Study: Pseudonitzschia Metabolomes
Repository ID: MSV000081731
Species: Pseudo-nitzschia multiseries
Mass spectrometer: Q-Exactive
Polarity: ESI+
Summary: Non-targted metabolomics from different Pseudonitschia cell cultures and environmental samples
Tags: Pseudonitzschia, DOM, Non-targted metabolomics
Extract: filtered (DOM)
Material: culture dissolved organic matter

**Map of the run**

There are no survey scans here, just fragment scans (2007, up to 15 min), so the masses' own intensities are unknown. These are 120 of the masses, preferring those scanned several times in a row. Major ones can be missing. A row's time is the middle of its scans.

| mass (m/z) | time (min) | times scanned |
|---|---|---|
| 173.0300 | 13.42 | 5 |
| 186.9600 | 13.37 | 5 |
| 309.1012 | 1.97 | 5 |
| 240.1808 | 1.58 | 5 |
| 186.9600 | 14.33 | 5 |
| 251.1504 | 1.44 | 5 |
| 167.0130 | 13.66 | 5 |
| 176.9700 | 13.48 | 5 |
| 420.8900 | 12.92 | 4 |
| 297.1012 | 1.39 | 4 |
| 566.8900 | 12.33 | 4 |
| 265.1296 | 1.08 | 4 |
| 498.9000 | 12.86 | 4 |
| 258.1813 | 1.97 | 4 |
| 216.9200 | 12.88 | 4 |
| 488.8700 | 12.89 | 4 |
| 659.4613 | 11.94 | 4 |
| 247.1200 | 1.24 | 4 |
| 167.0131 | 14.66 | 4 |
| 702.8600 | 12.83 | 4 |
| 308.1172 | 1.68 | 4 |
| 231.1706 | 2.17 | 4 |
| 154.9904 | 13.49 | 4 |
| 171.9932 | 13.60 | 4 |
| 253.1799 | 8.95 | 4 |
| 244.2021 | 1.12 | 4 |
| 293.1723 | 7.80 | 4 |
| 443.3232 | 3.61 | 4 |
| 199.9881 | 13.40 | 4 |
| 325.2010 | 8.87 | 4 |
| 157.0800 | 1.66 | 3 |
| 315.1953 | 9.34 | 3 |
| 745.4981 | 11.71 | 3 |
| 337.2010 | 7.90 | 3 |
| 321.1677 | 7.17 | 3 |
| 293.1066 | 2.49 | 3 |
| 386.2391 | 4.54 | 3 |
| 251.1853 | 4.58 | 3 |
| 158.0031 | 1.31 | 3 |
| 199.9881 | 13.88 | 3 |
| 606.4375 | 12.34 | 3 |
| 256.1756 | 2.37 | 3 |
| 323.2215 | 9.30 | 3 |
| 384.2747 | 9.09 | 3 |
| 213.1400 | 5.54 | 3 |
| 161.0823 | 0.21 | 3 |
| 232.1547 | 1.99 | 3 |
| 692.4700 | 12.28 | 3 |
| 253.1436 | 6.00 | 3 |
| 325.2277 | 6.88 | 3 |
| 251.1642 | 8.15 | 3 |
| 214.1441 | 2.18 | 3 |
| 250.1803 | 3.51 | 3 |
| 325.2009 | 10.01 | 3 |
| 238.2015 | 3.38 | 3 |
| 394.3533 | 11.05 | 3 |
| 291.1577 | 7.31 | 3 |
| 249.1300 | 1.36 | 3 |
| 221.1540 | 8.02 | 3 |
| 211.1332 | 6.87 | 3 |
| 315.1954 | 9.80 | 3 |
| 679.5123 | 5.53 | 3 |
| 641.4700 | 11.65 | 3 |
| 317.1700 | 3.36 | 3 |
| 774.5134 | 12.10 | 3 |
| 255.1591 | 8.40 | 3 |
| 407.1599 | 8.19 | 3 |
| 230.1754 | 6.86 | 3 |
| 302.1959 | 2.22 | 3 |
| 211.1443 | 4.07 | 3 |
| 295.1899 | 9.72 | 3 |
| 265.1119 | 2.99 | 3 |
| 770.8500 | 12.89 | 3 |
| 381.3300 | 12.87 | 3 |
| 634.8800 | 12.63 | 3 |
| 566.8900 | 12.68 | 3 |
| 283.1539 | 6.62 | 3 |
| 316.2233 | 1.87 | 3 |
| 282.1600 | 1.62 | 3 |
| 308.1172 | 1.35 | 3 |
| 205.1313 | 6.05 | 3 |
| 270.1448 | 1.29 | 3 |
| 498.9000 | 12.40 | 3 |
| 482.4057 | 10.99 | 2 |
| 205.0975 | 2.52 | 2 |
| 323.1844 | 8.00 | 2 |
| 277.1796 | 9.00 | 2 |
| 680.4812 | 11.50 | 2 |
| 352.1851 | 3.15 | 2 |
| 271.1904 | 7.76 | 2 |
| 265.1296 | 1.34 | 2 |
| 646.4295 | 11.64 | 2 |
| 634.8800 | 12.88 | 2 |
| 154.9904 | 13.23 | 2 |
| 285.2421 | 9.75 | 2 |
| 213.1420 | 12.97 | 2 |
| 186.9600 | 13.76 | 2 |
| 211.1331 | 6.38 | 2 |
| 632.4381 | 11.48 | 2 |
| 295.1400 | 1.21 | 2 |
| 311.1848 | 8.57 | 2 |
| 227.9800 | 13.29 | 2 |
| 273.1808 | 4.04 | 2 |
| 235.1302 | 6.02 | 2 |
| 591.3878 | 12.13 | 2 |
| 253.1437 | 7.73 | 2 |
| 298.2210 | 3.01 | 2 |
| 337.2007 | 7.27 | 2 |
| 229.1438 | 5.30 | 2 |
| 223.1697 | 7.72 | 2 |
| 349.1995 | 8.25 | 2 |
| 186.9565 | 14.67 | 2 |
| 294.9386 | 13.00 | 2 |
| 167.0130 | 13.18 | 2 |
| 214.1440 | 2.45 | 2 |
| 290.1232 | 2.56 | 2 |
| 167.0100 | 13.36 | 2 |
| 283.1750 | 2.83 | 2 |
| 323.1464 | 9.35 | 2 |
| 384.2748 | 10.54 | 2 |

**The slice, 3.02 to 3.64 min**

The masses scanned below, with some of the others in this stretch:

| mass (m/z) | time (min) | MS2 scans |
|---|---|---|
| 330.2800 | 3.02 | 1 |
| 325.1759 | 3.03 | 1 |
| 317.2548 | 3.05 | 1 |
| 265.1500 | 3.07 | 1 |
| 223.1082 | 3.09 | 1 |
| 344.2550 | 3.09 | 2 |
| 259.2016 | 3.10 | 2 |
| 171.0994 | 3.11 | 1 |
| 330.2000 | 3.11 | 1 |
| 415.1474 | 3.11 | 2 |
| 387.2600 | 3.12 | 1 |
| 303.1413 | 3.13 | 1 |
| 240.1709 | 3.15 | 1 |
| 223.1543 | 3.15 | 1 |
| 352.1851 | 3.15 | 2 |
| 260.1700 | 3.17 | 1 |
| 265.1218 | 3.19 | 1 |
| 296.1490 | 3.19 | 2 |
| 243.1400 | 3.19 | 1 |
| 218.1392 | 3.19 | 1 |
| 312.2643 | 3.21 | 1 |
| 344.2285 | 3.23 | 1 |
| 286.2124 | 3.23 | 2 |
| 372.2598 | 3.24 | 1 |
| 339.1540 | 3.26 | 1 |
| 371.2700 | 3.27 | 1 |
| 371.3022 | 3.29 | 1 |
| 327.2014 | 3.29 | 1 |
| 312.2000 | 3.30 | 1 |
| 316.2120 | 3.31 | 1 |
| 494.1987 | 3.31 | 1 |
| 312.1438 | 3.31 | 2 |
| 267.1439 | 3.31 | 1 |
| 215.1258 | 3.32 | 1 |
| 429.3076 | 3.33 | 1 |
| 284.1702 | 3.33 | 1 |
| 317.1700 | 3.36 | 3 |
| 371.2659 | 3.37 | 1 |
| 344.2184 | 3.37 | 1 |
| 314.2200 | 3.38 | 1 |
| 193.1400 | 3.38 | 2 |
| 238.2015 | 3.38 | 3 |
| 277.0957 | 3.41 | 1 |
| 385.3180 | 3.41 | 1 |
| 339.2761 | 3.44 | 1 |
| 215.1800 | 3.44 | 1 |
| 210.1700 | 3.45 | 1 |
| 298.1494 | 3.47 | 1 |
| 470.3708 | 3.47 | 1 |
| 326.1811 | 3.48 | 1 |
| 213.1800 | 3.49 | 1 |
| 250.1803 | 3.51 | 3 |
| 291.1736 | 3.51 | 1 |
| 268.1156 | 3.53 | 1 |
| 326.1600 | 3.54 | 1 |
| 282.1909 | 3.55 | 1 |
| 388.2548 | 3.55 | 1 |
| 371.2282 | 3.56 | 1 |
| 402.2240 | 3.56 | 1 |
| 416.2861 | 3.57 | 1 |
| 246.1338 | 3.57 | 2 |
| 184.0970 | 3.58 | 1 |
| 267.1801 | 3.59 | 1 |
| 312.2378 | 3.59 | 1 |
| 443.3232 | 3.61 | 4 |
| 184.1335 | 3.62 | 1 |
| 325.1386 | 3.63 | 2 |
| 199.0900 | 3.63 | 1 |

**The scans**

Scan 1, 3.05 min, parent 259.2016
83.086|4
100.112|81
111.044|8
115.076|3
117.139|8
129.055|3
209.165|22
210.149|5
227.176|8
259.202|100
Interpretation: C13H27N2O3+; most likely C13H26N2O3 as [M+H]+. No structure assigned. Likely class: Fatty Acyls.
Peak assignments: 83.086 C6H11+; 100.112 C6H14N+; 111.044 C6H7O2+; 117.139 C6H17N2+; 209.165 C12H21N2O+; 210.149 C12H20NO2+; 227.176 C12H23N2O2+ (loss of CH4O); 259.202 precursor
Ranked candidates for C13H26N2O3 [M+H]+: methyl 6-(6-aminohexylamino)-6-oxohexanoate, COC(=O)CCCCC(=O)NCCCCCCN: 0.45; 7-(6-aminohexylamino)-7-oxoheptanoic acid, NCCCCCCNC(=O)CCCCCC(=O)O: 0.18; none of these: 0.37

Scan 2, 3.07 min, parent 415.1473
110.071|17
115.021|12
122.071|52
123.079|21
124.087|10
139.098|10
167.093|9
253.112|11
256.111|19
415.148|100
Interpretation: Formula candidates: C17H27N4O4S2+, score 0.16. By mass alone: 167.093 C7H11N4O+, 139.098 C6H11N4+, 124.087 C6H10N3+, 122.071 C6H8N3+, 110.071 C5H8N3+.

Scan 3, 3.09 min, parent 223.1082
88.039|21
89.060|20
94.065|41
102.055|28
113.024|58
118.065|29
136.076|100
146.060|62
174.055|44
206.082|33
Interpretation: C11H15N2O3+; most likely C11H14N2O3 as [M+H]+. No structure assigned.
Peak assignments: 88.039 C3H6NO2+; 94.065 C6H8N+; 102.055 C4H8NO2+; 113.024 C5H5O3+; 118.065 C8H8N+; 136.076 C8H10NO+ (loss of C3H5NO2); 146.060 C9H8NO+ (loss of C2H7NO2); 174.055 C10H8NO2+; 206.082 C11H12NO3+ (loss of NH3)
Ranked candidates for C11H14N2O3 [M+H]+: methyl 2-amino-4-(2-aminophenyl)-4-oxobutanoate, COC(=O)C(N)CC(=O)c1ccccc1N (in silico): 0.22; none of these: 0.78

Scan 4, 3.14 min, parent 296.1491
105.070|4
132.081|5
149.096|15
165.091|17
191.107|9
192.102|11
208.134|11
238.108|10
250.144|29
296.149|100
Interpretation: C15H22NO5+; most likely C15H21NO5 as [M+H]+. No structure assigned.
Peak assignments: 105.070 C8H9+; 132.081 C9H10N+; 149.096 C10H13O+; 165.091 C10H13O2+; 191.107 C12H15O2+; 192.102 C11H14NO2+; 208.134 C12H18NO2+ (loss of C3H4O3); 238.108 C12H16NO4+ (loss of C3H6O); 250.144 C14H20NO3+ (loss of CH2O2); 296.149 precursor

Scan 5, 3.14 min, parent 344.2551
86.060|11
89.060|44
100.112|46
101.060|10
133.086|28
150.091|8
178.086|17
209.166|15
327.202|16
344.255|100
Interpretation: C17H34N3O4+; most likely C17H33N3O4 as [M+H]+. No structure assigned.
Peak assignments: 86.060 C4H8NO+; 100.112 C6H14N+; 101.060 C5H9O2+; 150.091 C9H12NO+; 178.086 C10H12NO2+; 344.255 precursor

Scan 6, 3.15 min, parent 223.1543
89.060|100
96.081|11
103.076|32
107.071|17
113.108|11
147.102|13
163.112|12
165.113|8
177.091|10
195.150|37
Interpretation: C10H23O5+; most likely C10H22O5 as [M+H]+. No structure assigned. Likely class: Organooxygen compounds.
Peak assignments: 89.060 C4H9O2+; 103.076 C5H11O2+; 107.071 C4H11O3+; 147.102 C7H15O3+ (loss of C3H8O2); 165.113 C7H17O4+ (loss of C3H6O)
Ranked candidates for C10H22O5 [M+H]+: CC(O)COC(C)COCCOCCO (in silico): 0.16; 2-[2-[2-(2-hydroxyethoxy)ethoxy]propoxy]propan-1-ol, CC(CO)OCC(C)OCCOCCO: 0.08; CC(CO)OC(C)COCCOCCO (in silico): 0.03; none of these: 0.73

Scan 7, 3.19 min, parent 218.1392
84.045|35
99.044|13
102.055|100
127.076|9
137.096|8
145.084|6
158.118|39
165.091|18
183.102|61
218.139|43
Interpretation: Composition C10H20NO4+; not identified further.
Peak assignments: 84.045 C4H6NO+; 99.044 C5H7O2+; 102.055 C4H8NO2+; 127.076 C7H11O2+ (loss of C3H9NO2); 137.096 C9H13O+; 158.118 C8H16NO2+ (loss of C2H4O2); 165.091 C10H13O2+ (loss of 2 H2O + NH3); 183.102 C10H15O3+ (loss of H2O + NH3); 218.139 precursor

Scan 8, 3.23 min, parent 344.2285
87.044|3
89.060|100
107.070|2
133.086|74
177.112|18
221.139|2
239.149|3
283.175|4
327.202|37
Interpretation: Best structure, with high confidence: heptaethylene glycol, OCCOCCOCCOCCOCCOCCOCCO (C14H30O8, [M+NH4]+). Likely class: Organooxygen compounds.
Peak assignments: 89.060 C4H9O2+; 133.086 C6H13O3+; 177.112 C8H17O4+; 327.202 C14H31O8+ (loss of NH3)
Ranked candidates for C14H30O8 [M+NH4]+: heptaethylene glycol, OCCOCCOCCOCCOCCOCCOCCO: 0.96; none of these: 0.04

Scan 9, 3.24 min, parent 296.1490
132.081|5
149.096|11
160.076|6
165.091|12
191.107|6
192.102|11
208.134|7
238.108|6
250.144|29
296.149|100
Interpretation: C15H22NO5+; most likely C15H21NO5 as [M+H]+. No structure assigned.
Peak assignments: 132.081 C9H10N+; 149.096 C10H13O+; 160.076 C10H10NO+; 165.091 C10H13O2+; 191.107 C12H15O2+; 192.102 C11H14NO2+; 208.134 C12H18NO2+ (loss of C3H4O3); 238.108 C12H16NO4+ (loss of C3H6O); 250.144 C14H20NO3+ (loss of CH2O2); 296.149 precursor

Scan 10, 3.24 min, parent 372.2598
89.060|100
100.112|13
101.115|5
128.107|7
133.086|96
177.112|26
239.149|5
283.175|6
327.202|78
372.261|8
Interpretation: C16H38NO8+; most likely C16H34O8 as [M+NH4]+. No structure assigned. Likely class: Organooxygen compounds.
Peak assignments: 89.060 C4H9O2+; 133.086 C6H13O3+; 177.112 C8H17O4+; 239.149 C10H23O6+; 283.175 C12H27O7+ (loss of C4H11NO); 327.202 C14H31O8+ (loss of C2H7N); 372.261 precursor
Ranked candidates for C16H34O8 [M+NH4]+: CCOCCOCCOCCOCCOCCOCCOCCO: 0.20; none of these: 0.80

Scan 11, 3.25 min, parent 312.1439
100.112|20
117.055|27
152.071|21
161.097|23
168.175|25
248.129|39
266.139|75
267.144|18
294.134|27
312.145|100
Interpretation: C15H22NO6+; most likely C15H21NO6 as [M+H]+. No structure assigned.
Peak assignments: 100.112 C6H14N+; 117.055 C5H9O3+; 152.071 C8H10NO2+; 161.097 C11H13O+; 248.129 C14H18NO3+ (loss of CH2O2 + H2O); 266.139 C14H20NO4+ (loss of CH2O2); 294.134 C15H20NO5+ (loss of H2O); 312.145 precursor
Ranked candidates for C15H21NO6 [M+H]+: Domoic acid, CC(=CC=CC(C)C(=O)O)C1CNC(C(=O)O)C1CC(=O)O: 0.11; none of these: 0.89

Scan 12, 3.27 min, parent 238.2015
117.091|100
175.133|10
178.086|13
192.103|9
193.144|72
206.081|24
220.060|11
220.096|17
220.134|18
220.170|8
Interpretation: C11H28NO4+; most likely C11H24O4 as [M+NH4]+. No structure assigned. A better scan would help confirm this.
Peak assignments: 117.091 C6H13O2+; 175.133 C9H19O3+; 193.144 C9H21O4+ (loss of C2H7N)

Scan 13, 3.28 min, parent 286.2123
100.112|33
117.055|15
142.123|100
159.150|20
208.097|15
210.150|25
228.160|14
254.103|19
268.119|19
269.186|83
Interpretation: C14H28N3O3+; most likely C14H27N3O3 as [M+H]+. No structure assigned.
Peak assignments: 100.112 C6H14N+; 117.055 C5H9O3+; 142.123 C8H16NO+; 159.150 C8H19N2O+; 210.150 C12H20NO2+ (loss of C2H8N2O); 228.160 C12H22NO3+ (loss of C2H6N2); 269.186 C14H25N2O3+ (loss of NH3)

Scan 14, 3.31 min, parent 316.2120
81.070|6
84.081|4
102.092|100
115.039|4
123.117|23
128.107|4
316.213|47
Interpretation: C16H30NO5+; most likely C16H29NO5 as [M+H]+. No structure assigned.
Peak assignments: 81.070 C6H9+; 102.092 C5H12NO+; 115.039 C5H7O3+; 123.117 C9H15+; 128.107 C7H14NO+; 316.213 precursor
Ranked candidates for C16H29NO5 [M+H]+: COC(=O)CCC(=O)OCCN1C(C)(C)CC(O)CC1(C)C: 0.11; CC1(C)CC(OC(=O)CCCC(=O)O)CC(C)(C)N1CCO (in silico): 0.03; COC(=O)CCC(=O)OC1CC(C)(C)N(CCO)C(C)(C)C1 (in silico): 0.03; none of these: 0.83

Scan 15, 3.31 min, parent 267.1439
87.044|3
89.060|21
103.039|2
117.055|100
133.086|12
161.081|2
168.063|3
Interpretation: Composition C11H23O7+; not identified further. Likely class: Carboxylic acids and derivatives.
Peak assignments: 89.060 C4H9O2+; 117.055 C5H9O3+; 133.086 C6H13O3+

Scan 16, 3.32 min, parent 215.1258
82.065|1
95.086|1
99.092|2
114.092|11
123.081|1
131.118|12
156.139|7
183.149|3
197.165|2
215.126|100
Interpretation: Composition C9H20NaO4+; not identified further. This ion alone may not settle the call.

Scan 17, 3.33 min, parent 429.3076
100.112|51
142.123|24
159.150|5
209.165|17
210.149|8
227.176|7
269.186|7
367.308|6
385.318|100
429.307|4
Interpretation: C21H41N4O5+; most likely C21H40N4O5 as [M+H]+. No structure assigned. Likely class: Fatty Acyls.
Peak assignments: 100.112 C6H14N+; 142.123 C8H16NO+; 159.150 C8H19N2O+; 209.165 C12H21N2O+; 210.149 C12H20NO2+; 227.176 C12H23N2O2+; 269.186 C14H25N2O3+; 367.308 C20H39N4O2+ (loss of CH2O3); 385.318 C20H41N4O3+ (loss of CO2); 429.307 precursor

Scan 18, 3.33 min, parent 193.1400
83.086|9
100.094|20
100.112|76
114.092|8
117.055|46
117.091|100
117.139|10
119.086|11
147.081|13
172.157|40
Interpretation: No annotation.

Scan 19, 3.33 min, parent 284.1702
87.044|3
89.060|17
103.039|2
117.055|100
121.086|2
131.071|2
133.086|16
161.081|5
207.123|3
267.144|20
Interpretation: [M+NH4]+ of C11H22O7; best candidate, uncertain: COC(=O)COCCOCCOCCOCCO. Likely class: Carboxylic acids and derivatives.
Peak assignments: 89.060 C4H9O2+; 117.055 C5H9O3+; 133.086 C6H13O3+; 267.144 C11H23O7+ (loss of NH3)
Ranked candidates for C11H22O7 [M+NH4]+: COC(=O)COCCOCCOCCOCCO: 0.69; none of these: 0.31

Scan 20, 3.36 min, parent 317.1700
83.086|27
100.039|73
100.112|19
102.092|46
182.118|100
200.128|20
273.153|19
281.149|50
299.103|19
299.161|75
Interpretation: [M+H]+ of C14H24N2O6; best candidate, uncertain: O=C(O)CCC(=O)NCCCCCCNC(=O)CCC(=O)O. Likely class: Carboxylic acids and derivatives.
Peak assignments: 83.086 C6H11+; 100.039 C4H6NO2+; 100.112 C6H14N+; 102.092 C5H12NO+; 182.118 C10H16NO2+; 200.128 C10H18NO3+; 281.149 C14H21N2O4+ (loss of 2 H2O); 299.161 C14H23N2O5+ (loss of H2O)
Ranked candidates for C14H24N2O6 [M+H]+: O=C(O)CCC(=O)NCCCCCCNC(=O)CCC(=O)O: 0.67; none of these: 0.33

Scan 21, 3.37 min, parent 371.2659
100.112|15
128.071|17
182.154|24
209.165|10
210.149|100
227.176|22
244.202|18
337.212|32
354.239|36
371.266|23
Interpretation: [M+H]+ of C18H34N4O4, probably N'-[6-[(6-amino-6-oxohexanoyl)amino]hexyl]hexanediamide, NC(=O)CCCCC(=O)NCCCCCCNC(=O)CCCCC(N)=O.
Peak assignments: 100.112 C6H14N+; 128.071 C6H10NO2+; 182.154 C11H20NO+; 209.165 C12H21N2O+; 210.149 C12H20NO2+; 227.176 C12H23N2O2+; 244.202 C12H26N3O2+; 354.239 C18H32N3O4+ (loss of NH3); 371.266 precursor
Ranked candidates for C18H34N4O4 [M+H]+: N'-[6-[(6-amino-6-oxohexanoyl)amino]hexyl]hexanediamide, NC(=O)CCCCC(=O)NCCCCCCNC(=O)CCCCC(N)=O: 0.76; none of these: 0.24

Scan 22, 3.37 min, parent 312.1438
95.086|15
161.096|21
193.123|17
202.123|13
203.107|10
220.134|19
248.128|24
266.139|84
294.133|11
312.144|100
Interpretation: Neutral formula C15H21NO6 ([M+H]+); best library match 3-Pyrrolidineacetic acid, 2-carboxy-4-[(1Z,3E,5R)-5-carboxy-1-methyl-1,3-hexadien-1-yl]-, (2S,3S,4S)-, SMILES CC(=CC=CC(C)C(=O)O)C1CNC(C(=O)O)C1CC(=O)O.
Peak assignments: 95.086 C7H11+; 161.096 C11H13O+; 193.123 C12H17O2+; 202.123 C13H16NO+; 203.107 C13H15O2+; 220.134 C13H18NO2+ (loss of C2H4O4); 248.128 C14H18NO3+ (loss of CH2O2 + H2O); 266.139 C14H20NO4+ (loss of CH2O2); 294.133 C15H20NO5+ (loss of H2O); 312.144 precursor

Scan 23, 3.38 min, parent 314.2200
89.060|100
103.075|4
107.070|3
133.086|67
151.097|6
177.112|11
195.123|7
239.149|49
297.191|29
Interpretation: By mass alone: 89.060 C4H9O2+.

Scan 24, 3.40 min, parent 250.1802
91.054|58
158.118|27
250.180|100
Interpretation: C15H24NO2+; most likely C15H24NO2 as [M]+. No structure assigned.
Peak assignments: 91.054 C7H7+; 158.118 C8H16NO2+ (loss of C7H8); 250.180 precursor
Ranked candidates: C[N+](C)(CCCCCC(=O)O)Cc1ccccc1 as [M]+ (in silico): 0.21; 8-(benzylamino)octanoic acid, O=C(O)CCCCCCCNCc1ccccc1 as [M+H]+: 0.03; none of these: 0.76

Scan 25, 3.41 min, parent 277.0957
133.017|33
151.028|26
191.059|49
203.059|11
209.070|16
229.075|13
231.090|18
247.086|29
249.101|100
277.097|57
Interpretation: Likely calcium adduct ion: CaC10H21O6+.

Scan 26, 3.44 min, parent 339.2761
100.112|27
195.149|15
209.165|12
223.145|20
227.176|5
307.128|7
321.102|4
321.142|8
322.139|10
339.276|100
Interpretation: Formula candidates: C18H35N4O2+, score 0.10. By mass alone: 100.112 C6H14N+.

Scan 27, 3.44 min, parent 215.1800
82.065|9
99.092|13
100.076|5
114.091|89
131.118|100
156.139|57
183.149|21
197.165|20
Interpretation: Unassigned.

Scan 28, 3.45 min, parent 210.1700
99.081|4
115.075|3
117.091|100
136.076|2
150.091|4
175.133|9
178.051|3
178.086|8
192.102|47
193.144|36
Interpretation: C9H24NO4+; most likely C9H20O4 as [M+NH4]+. No structure assigned. Likely class: Organooxygen compounds.
Peak assignments: 99.081 C6H11O+; 117.091 C6H13O2+; 175.133 C9H19O3+ (loss of H2O + NH3); 193.144 C9H21O4+ (loss of NH3)
Ranked candidates for C9H20O4 [M+NH4]+: 1-[2-(2-hydroxypropoxy)propoxy]propan-2-ol, CC(O)COCC(C)OCC(C)O: 0.12; 3-[3-(3-hydroxypropoxy)propoxy]propan-1-ol, OCCCOCCCOCCCO: 0.08; none of these: 0.80

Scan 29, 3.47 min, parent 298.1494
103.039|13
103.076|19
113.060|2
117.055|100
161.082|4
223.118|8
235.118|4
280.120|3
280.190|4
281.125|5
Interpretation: [M+NH4]+ of C11H20O8; best candidate, uncertain: COC(=O)COCCOCCOCCOCC(=O)O. Likely class: Carboxylic acids and derivatives.
Peak assignments: 103.039 C4H7O3+; 103.076 C5H11O2+; 117.055 C5H9O3+; 161.082 C7H13O4+; 223.118 C9H19O6+ (loss of C2H5NO2); 235.118 C10H19O6+ (loss of CH5NO2)
Ranked candidates for C11H20O8 [M+NH4]+: COC(=O)COCCOCCOCCOCC(=O)O: 0.57; none of these: 0.43

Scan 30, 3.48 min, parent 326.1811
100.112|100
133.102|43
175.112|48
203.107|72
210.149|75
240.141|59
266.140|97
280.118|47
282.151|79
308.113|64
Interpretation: Ion formula probably C13H28NO8+. A better scan would help confirm this.

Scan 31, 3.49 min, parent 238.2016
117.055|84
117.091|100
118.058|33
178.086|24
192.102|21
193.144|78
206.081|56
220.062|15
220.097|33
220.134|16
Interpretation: C11H28NO4+; most likely C11H24O4 as [M+NH4]+. No structure assigned. A better scan would help confirm this.
Peak assignments: 117.055 C5H9O3+; 117.091 C6H13O2+; 193.144 C9H21O4+ (loss of C2H7N)

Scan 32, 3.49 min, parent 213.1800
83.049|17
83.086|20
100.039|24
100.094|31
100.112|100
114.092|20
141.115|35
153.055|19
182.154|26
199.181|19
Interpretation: Not annotated.

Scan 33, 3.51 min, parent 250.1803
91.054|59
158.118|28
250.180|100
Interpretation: C15H24NO2+; most likely C15H24NO2 as [M]+. No structure assigned.
Peak assignments: 91.054 C7H7+; 158.118 C8H16NO2+ (loss of C7H8); 250.180 precursor
Ranked candidates: C[N+](C)(CCCCCC(=O)O)Cc1ccccc1 as [M]+ (in silico): 0.21; 8-(benzylamino)octanoic acid, O=C(O)CCCCCCCNCc1ccccc1 as [M+H]+: 0.03; none of these: 0.76

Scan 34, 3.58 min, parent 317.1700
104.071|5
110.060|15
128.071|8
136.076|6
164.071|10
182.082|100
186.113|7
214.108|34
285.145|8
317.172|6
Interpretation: C14H25N2O6+; most likely C14H24N2O6 as [M+H]+. No structure assigned.
Peak assignments: 104.071 C4H10NO2+; 110.060 C6H8NO+; 128.071 C6H10NO2+; 136.076 C8H10NO+; 164.071 C9H10NO2+; 182.082 C9H12NO3+; 186.113 C9H16NO3+; 214.108 C10H16NO4+; 285.145 C13H21N2O5+ (loss of CH4O); 317.172 precursor
Ranked candidates for C14H24N2O6 [M+H]+: 4-{5-[(3-carboxypropyl)carbamoyl]pentanamido}butanoic acid, O=C(O)CCCNC(=O)CCCCC(=O)NCCCC(=O)O: 0.19; COC(=O)CCNC(=O)CCCCC(=O)NCCC(=O)OC (in silico): 0.15; none of these: 0.66

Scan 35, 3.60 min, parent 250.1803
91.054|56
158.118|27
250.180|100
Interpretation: C15H24NO2+; most likely C15H24NO2 as [M]+. No structure assigned.
Peak assignments: 91.054 C7H7+; 158.118 C8H16NO2+ (loss of C7H8); 250.180 precursor
Ranked candidates: C[N+](C)(CCCCCC(=O)O)Cc1ccccc1 as [M]+ (in silico): 0.21; 8-(benzylamino)octanoic acid, O=C(O)CCCCCCCNCc1ccccc1 as [M+H]+: 0.03; none of these: 0.76

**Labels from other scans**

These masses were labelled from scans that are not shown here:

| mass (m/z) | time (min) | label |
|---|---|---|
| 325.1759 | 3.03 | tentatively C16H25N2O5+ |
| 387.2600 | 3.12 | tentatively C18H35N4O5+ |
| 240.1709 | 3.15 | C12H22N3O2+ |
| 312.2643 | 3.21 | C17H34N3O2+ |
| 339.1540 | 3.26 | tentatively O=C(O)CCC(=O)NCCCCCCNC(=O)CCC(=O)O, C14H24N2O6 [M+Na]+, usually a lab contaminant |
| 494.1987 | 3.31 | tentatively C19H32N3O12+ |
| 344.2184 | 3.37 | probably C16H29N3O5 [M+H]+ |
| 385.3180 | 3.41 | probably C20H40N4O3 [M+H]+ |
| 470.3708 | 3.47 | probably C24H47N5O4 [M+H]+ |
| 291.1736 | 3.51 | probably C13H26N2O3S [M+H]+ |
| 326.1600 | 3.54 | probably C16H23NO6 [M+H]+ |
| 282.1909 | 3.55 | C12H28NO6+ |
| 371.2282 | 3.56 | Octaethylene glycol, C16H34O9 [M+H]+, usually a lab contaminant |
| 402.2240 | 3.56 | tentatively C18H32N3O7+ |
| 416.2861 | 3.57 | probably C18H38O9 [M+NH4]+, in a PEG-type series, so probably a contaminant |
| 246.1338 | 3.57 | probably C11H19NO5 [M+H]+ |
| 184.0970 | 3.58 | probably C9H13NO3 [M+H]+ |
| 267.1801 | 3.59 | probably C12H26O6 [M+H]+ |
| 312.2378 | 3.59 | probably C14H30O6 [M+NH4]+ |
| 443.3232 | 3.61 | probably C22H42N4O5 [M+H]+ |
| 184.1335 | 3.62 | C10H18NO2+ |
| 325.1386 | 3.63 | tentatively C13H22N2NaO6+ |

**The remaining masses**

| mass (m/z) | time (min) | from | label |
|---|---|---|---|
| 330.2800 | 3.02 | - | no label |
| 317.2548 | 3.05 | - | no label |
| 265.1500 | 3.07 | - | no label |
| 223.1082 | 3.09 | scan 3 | probably C11H14N2O3 [M+H]+ |
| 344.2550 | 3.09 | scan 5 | probably C17H33N3O4 [M+H]+ |
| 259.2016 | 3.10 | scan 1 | probably C13H26N2O3 [M+H]+ |
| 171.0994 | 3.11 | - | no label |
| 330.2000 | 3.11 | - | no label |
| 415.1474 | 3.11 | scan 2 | no label |
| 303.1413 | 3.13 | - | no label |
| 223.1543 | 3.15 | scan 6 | probably C10H22O5 [M+H]+ |
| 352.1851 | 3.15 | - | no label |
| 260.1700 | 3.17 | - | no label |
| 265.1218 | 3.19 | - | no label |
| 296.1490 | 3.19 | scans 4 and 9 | probably C15H21NO5 [M+H]+ |
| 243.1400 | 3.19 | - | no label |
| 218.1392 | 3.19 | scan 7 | C10H20NO4+ |
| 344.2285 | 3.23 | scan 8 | heptaethylene glycol, C14H30O8 [M+NH4]+, usually a lab contaminant |
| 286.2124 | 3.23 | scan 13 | probably C14H27N3O3 [M+H]+ |
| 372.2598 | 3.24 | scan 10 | probably C16H34O8 [M+NH4]+, in a PEG-type series, so probably a contaminant |
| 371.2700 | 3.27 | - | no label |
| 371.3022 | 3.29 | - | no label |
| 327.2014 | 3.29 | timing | probably [M+H]+ of the molecule that gives 344.2285 (heptaethylene glycol), usually a lab contaminant |
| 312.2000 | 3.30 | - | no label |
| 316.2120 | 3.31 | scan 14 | probably C16H29NO5 [M+H]+ |
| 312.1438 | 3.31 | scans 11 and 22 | putatively 3-Pyrrolidineacetic acid, 2-carboxy-4-[(1Z,3E,5R)-5-carboxy-1-methyl-1,3-hexadien-1-yl]-, (2S,3S,4S)-, C15H21NO6 [M+H]+ |
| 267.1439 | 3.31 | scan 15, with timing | probably [M+H]+ of the molecule that gives 284.1702 (tentatively COC(=O)COCCOCCOCCOCCO), usually a lab contaminant |
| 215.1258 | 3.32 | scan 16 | probably C9H20NaO4+ |
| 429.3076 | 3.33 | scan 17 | probably C21H40N4O5 [M+H]+ |
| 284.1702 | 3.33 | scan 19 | tentatively COC(=O)COCCOCCOCCOCCO, C11H22O7 [M+NH4]+, usually a lab contaminant |
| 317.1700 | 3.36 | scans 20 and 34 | tentatively O=C(O)CCC(=O)NCCCCCCNC(=O)CCC(=O)O, C14H24N2O6 [M+H]+, usually a lab contaminant |
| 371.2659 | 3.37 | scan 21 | likely N'-[6-[(6-amino-6-oxohexanoyl)amino]hexyl]hexanediamide, C18H34N4O4 [M+H]+, usually a lab contaminant |
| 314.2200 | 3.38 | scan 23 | no label |
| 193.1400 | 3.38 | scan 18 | no label |
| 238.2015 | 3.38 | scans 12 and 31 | probably C11H24O4 [M+NH4]+ |
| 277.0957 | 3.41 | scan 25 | probably a calcium adduct ion |
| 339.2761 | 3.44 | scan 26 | no label |
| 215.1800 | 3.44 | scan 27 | no label |
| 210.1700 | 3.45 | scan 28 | probably C9H20O4 [M+NH4]+ |
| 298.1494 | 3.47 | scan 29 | tentatively COC(=O)COCCOCCOCCOCC(=O)O, C11H20O8 [M+NH4]+, usually a lab contaminant |
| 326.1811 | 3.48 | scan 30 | tentatively C13H28NO8+ |
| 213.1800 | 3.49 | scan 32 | no label |
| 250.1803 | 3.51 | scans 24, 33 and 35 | probably C15H24NO2 [M]+ |
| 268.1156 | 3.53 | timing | probably [M+Na]+ of the molecule that gives 246.1338 (C11H19NO5) |
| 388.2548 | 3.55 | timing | probably [M+NH4]+ of the molecule that gives 371.2282 (Octaethylene glycol), usually a lab contaminant |
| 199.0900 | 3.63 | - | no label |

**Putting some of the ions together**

- At 3.23 min, 2 masses probably come from one molecule, heptaethylene glycol (C14H30O8), usually a lab contaminant: 344.2285 [M+NH4]+ and 327.2014 [M+H]+.
- At 3.33 min, 2 masses probably come from one molecule, tentatively COC(=O)COCCOCCOCCOCCO (C11H22O7), usually a lab contaminant: 284.1702 [M+NH4]+ and 267.1439 [M+H]+.
- At 3.56 min, 2 masses probably come from one molecule, Octaethylene glycol (C16H34O9), usually a lab contaminant: 371.2282 [M+H]+ and 388.2548 [M+NH4]+.
- At 3.57 min, 2 masses probably come from one molecule, C11H19NO5: 246.1338 [M+H]+ and 268.1156 [M+Na]+.